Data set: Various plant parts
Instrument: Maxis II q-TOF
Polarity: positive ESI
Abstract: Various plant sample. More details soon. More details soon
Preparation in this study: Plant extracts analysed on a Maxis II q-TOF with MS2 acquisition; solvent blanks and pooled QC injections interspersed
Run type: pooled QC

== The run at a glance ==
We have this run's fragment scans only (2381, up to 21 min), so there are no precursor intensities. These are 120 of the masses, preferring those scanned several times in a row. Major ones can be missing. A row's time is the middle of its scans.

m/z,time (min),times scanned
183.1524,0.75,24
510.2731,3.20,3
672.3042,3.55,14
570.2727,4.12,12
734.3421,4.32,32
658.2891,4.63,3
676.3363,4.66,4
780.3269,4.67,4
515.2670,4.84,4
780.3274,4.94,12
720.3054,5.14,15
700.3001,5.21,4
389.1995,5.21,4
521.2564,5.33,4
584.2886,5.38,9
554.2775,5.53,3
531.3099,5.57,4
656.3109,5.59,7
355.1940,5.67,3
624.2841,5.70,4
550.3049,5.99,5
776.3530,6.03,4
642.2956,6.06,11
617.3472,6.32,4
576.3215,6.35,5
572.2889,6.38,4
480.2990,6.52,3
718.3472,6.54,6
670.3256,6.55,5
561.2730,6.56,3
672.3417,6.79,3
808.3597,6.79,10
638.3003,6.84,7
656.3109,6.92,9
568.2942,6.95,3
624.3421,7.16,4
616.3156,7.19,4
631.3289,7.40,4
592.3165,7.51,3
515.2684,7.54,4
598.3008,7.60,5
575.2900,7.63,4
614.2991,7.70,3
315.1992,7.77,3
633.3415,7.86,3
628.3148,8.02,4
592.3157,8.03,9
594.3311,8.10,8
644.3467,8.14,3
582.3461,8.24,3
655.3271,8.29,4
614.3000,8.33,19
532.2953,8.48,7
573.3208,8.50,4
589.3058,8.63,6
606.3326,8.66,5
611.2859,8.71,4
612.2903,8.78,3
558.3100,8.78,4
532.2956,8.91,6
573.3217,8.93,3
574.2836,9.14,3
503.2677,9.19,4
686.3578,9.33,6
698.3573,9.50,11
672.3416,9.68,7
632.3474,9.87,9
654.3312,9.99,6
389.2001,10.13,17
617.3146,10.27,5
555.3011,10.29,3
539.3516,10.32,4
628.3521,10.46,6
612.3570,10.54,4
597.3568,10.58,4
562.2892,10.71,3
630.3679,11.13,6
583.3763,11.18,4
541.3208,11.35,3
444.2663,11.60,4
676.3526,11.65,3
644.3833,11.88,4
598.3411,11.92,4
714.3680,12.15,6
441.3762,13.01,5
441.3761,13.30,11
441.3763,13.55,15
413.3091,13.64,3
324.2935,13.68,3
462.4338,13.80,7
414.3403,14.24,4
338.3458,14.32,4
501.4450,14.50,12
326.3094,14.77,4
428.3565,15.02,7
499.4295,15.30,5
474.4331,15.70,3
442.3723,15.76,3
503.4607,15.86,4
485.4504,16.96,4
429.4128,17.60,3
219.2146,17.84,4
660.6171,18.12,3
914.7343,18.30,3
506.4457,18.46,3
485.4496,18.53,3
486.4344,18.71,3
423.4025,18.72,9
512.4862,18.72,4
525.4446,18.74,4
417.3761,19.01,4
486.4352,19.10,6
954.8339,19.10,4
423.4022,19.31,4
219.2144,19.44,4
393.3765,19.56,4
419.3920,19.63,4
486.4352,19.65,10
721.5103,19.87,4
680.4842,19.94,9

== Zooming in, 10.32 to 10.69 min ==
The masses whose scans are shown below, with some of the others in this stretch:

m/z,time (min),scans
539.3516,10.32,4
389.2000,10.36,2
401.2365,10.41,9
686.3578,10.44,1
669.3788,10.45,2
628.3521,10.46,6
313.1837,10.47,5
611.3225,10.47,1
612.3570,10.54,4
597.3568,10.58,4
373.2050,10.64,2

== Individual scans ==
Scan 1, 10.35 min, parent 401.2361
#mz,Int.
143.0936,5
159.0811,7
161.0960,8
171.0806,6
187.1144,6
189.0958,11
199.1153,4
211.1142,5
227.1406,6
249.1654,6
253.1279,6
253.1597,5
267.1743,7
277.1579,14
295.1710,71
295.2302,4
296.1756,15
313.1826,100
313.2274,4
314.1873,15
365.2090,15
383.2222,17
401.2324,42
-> Probably not a sample metabolite as such: calcium adduct ion, CaC18H39N3O2S+. Confidence 0.55.

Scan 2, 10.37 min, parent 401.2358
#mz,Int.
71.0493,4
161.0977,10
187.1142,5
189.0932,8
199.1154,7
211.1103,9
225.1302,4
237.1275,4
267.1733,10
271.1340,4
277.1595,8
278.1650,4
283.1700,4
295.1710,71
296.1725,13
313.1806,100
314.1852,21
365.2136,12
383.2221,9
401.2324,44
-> Probably not a sample metabolite as such: calcium adduct ion, CaC18H39N3O2S+. Confidence 0.55.

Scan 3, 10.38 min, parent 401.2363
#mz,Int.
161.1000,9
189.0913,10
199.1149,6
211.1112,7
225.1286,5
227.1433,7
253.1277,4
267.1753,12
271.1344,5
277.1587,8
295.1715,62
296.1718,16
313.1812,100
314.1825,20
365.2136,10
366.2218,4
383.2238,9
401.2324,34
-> Probably not a sample metabolite as such: calcium adduct ion, CaC18H39N3O2S+. Confidence 0.55.

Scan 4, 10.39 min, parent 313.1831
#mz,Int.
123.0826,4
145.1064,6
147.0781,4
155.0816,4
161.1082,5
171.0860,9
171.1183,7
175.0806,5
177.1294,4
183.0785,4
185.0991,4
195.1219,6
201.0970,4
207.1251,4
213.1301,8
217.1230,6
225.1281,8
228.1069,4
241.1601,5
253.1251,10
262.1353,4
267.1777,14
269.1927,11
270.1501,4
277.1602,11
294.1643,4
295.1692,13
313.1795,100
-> The ion is C20H25O3+. This scan alone may not settle the call.

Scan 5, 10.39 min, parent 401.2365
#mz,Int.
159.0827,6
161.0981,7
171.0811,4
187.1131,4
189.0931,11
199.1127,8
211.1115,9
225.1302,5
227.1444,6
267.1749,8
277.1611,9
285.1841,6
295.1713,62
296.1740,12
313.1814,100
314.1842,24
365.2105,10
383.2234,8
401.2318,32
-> Probably not a sample metabolite as such: calcium adduct ion, CaC18H39N3O2S+. Confidence 0.55.

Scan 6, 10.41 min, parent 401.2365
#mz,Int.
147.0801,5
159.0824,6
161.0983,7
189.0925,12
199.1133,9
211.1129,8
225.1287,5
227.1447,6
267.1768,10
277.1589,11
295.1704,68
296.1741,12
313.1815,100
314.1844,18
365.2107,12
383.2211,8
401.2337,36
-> Probably not a sample metabolite as such: calcium adduct ion, CaC18H39N3O2S+. Confidence 0.55.

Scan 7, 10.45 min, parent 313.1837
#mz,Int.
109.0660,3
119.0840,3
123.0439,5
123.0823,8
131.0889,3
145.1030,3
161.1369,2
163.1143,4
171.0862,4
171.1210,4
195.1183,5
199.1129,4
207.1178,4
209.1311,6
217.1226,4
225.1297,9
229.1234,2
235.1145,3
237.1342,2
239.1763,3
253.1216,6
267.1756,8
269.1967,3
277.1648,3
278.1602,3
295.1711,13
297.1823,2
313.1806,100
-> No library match. No confident formula. Precursor loses H2O to 295.1711, 2 H2O to 277.1648, CH2O2 to 267.1756.

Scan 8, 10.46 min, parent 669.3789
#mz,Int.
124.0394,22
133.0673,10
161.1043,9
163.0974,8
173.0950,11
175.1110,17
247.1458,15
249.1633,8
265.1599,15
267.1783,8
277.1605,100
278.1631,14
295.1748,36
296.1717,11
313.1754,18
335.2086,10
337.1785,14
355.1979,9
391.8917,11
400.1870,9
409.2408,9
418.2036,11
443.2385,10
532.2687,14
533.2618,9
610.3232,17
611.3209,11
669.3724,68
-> Best ion formula, uncertain: C37H53N2O9+. This ion alone may not settle the call. Confidence 0.54.
Peak assignments: 669.3724 precursor; 611.3209 C35H47O9+ (C2H6N2 lost); 313.1754 C15H25N2O5+; 296.1717 C12H26NO7+; 295.1748 C13H27O7+; 277.1605 C20H21O+; 267.1783 C12H27O6+; 265.1599 C19H21O+; 249.1633 C19H21+; 175.1110 C12H15O+; 173.0950 C12H13O+; 163.0974 C7H15O4+; 124.0394 C6H6NO2+

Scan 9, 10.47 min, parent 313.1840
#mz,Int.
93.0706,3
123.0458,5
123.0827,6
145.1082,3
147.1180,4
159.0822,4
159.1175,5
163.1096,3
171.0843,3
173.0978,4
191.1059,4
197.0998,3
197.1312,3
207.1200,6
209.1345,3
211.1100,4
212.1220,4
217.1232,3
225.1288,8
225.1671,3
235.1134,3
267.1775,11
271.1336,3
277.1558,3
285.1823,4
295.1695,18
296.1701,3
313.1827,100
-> Best ion formula, uncertain: C13H29O8+. Possibly formed in the source.

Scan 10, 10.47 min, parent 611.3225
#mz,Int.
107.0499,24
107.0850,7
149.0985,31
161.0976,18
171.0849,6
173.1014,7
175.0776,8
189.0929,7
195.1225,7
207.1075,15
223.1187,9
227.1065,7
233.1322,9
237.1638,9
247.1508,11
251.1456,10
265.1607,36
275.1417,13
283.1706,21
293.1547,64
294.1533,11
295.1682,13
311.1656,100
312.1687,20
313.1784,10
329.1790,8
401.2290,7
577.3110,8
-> Ion C35H47O9+, likely [M+H]+ of C35H46O9; structure open. Confidence 0.86.
Peak assignments: 401.2290 C24H33O5+; 329.1790 C13H29O9+; 313.1784 C20H25O3+; 311.1656 C20H23O3+; 295.1682 C20H23O2+; 293.1547 C20H21O2+; 283.1706 C19H23O2+; 275.1417 C20H19O+; 265.1607 C19H21O+; 251.1456 C11H23O6+; 247.1508 C12H23O5+; 237.1638 C18H21+; 233.1322 C18H17+; 227.1065 C15H15O2+; 223.1187 C9H19O6+; 195.1225 C8H19O5+; 189.0929 C12H13O2+; 161.0976 C11H13O+; 107.0850 C8H11+; 107.0499 C7H7O+

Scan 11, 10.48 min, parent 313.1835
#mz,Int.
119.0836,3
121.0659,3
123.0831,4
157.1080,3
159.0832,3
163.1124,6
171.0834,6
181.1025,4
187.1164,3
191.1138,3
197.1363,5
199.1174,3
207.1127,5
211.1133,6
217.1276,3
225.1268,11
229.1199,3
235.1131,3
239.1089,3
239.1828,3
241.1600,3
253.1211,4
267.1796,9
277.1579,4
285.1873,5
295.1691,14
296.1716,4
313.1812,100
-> Best ion formula, uncertain: C20H25O3+. This scan alone may not settle the call. Confidence 0.78.
Peak assignments: 313.1812 precursor; 295.1691 C20H23O2+ (H2O lost); 285.1873 C19H25O2+ (CO lost); 277.1579 C20H21O+ (2 H2O lost); 253.1211 C17H17O2+ (C3H8O lost); 241.1600 C17H21O+ (C3H4O2 lost); 239.1089 C16H15O2+ (C4H10O lost); 235.1131 C17H15O+; 229.1199 C15H17O2+ (C5H8O lost); 225.1268 C16H17O+ (C4H8O2 lost); 211.1133 C15H15O+; 181.1025 C14H13+; 163.1124 C11H15O+; 121.0659 C8H9O+; 119.0836 C9H11+

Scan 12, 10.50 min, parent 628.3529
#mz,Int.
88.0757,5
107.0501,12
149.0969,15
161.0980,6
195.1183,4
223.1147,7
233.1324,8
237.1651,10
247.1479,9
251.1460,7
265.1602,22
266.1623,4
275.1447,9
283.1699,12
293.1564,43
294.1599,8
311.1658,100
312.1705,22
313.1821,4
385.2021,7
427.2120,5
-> Appears at about the same time as scan 10, and the two masses fit one molecule, C35H46O9, as [M+H]+ there and [M+NH4]+ here. So this ion is probably C35H50NO9+.
Peak assignments: 427.2120 C25H31O6+; 385.2021 C23H29O5+; 283.1699 C19H23O2+; 275.1447 C20H19O+; 265.1602 C19H21O+; 251.1460 C11H23O6+; 247.1479 C19H19+; 237.1651 C18H21+; 233.1324 C18H17+; 223.1147 C9H19O6+; 195.1183 C15H15+; 149.0969 C10H13O+; 107.0501 C7H7O+

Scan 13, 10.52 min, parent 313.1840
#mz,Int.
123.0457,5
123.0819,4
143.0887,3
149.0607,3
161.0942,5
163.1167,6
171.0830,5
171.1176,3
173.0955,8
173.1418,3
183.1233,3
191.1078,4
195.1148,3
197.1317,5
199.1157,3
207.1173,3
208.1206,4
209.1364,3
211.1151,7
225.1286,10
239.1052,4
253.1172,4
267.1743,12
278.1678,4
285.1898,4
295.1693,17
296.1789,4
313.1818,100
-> Best ion formula, uncertain: C13H29O8+. Possibly formed in the source.

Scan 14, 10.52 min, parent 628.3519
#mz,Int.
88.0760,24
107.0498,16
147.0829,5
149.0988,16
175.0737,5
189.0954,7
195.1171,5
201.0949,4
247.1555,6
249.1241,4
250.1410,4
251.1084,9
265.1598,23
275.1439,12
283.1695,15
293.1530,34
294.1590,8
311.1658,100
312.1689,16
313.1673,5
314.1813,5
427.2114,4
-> Appears at about the same time as scan 10, and together they fit one molecule, C35H46O9, as [M+H]+ there and [M+NH4]+ here. The ion is then C35H50NO9+.
Peak assignments: 427.2114 C25H31O6+; 314.1813 C12H28NO8+; 293.1530 C20H21O2+; 283.1695 C19H23O2+; 275.1439 C20H19O+; 265.1598 C19H21O+; 251.1084 C17H15O2+; 249.1241 C18H17O+; 247.1555 C12H23O5+; 195.1171 C15H15+; 175.0737 C11H11O2+; 107.0498 C7H7O+

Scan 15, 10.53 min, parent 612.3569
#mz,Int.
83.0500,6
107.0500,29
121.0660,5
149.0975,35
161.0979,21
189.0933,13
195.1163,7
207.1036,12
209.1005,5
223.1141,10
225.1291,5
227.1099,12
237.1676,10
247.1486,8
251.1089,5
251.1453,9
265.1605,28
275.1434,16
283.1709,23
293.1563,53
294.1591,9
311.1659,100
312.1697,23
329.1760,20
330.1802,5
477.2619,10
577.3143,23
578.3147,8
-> The ion is C35H50NO8+. Confidence 0.99.
Peak assignments: 577.3143 C35H45O7+ (H2O + NH3 lost); 477.2619 C30H37O5+; 329.1760 C20H25O4+; 283.1709 C19H23O2+; 275.1434 C20H19O+; 265.1605 C19H21O+; 251.1453 C18H19O+; 251.1089 C17H15O2+; 247.1486 C19H19+; 237.1676 C11H25O5+; 227.1099 C8H19O7+; 225.1291 C16H17O+; 209.1005 C8H17O6+; 195.1163 C15H15+; 149.0975 C10H13O+; 121.0660 C8H9O+; 107.0500 C7H7O+; 83.0500 C5H7O+

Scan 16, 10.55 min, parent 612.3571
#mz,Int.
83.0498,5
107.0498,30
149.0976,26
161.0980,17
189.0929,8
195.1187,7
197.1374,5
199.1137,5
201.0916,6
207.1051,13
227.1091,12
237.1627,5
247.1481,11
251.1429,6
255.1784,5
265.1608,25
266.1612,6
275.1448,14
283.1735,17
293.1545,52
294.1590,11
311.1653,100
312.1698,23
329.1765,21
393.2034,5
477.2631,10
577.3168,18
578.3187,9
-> The ion is C35H50NO8+. Confidence 0.99.
Peak assignments: 577.3168 C35H45O7+ (H2O + NH3 lost); 477.2631 C30H37O5+; 393.2034 C25H29O4+; 311.1653 C20H23O3+; 293.1545 C20H21O2+; 283.1735 C12H27O7+; 275.1448 C20H19O+; 265.1608 C19H21O+; 251.1429 C18H19O+; 247.1481 C19H19+; 237.1627 C18H21+; 201.0916 C13H13O2+; 199.1137 C14H15O+; 195.1187 C15H15+; 189.0929 C12H13O2+; 149.0976 C10H13O+; 107.0498 C7H7O+; 83.0498 C5H7O+

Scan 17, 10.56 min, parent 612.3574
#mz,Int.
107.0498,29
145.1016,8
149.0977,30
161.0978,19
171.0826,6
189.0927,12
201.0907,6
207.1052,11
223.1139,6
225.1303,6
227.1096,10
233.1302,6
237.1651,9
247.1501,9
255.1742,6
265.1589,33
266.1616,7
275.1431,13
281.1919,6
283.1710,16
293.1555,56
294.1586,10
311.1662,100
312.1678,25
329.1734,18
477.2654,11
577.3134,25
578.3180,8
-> The ion is C35H50NO8+. Confidence 0.99. Likely class: Prenol lipids.
Peak assignments: 577.3134 C35H45O7+ (H2O + NH3 lost); 477.2654 C30H37O5+; 329.1734 C20H25O4+; 283.1710 C19H23O2+; 281.1919 C20H25O+; 275.1431 C20H19O+; 265.1589 C19H21O+; 255.1742 C18H23O+; 247.1501 C19H19+; 237.1651 C18H21+; 233.1302 C18H17+; 227.1096 C8H19O7+; 225.1303 C9H21O6+; 223.1139 C16H15O+; 201.0907 C13H13O2+; 189.0927 C12H13O2+; 149.0977 C10H13O+; 145.1016 C11H13+; 107.0498 C7H7O+

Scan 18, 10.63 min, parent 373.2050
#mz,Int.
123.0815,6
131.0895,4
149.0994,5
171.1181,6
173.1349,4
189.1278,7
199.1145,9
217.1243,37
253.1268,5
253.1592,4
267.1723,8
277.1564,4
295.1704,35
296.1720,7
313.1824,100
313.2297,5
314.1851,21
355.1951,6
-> Ion C22H29O5+, likely [M+H]+ of C22H28O5; structure open. Confidence 0.71.
Peak assignments: 313.1824 C20H25O3+ (C2H4O2 lost); 295.1704 C20H23O2+ (C2H6O3 lost); 277.1564 C20H21O+; 267.1723 C19H23O+; 253.1592 C18H21O+; 217.1243 C14H17O2+; 189.1278 C13H17O+; 171.1181 C13H15+; 123.0815 C8H11O+

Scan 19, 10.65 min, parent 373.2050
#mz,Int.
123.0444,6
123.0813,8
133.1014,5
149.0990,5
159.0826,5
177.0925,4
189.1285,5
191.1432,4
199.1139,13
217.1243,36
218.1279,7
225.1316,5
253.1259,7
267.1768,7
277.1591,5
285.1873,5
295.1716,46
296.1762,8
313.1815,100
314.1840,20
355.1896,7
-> Ion C22H29O5+, likely [M+H]+ of C22H28O5; structure open. Confidence 0.72.
Peak assignments: 355.1896 C22H27O4+ (H2O lost); 313.1815 C20H25O3+ (C2H4O2 lost); 295.1716 C20H23O2+ (C2H6O3 lost); 285.1873 C19H25O2+ (C3H4O3 lost); 277.1591 C20H21O+; 267.1768 C19H23O+; 217.1243 C14H17O2+; 191.1432 C13H19O+; 189.1285 C13H17O+; 177.0925 C11H13O2+; 133.1014 C10H13+; 123.0813 C8H11O+; 123.0444 C7H7O2+

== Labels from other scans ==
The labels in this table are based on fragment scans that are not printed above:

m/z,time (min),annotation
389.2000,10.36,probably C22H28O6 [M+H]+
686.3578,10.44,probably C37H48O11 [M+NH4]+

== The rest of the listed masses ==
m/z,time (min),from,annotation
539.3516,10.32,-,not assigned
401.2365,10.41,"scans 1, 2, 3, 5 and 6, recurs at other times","probably a calcium adduct ion (perhaps background, or a peak's tail)"
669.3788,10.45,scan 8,tentatively C37H53N2O9+
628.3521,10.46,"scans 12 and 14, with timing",probably [M+NH4]+ of the molecule that gives 611.3225 (C35H46O9)
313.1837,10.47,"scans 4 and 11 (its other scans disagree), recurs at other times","probably C20H25O3+ (perhaps background, or a peak's tail)"
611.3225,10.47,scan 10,probably C35H46O9 [M+H]+
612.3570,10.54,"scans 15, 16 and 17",C35H50NO8+
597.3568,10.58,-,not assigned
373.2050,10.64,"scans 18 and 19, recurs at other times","probably C22H28O5 [M+H]+ (perhaps background, or a peak's tail)"

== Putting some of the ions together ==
- At 10.47 min, 2 masses probably come from one molecule, C35H46O9: 611.3225 [M+H]+ and 628.3521 [M+NH4]+.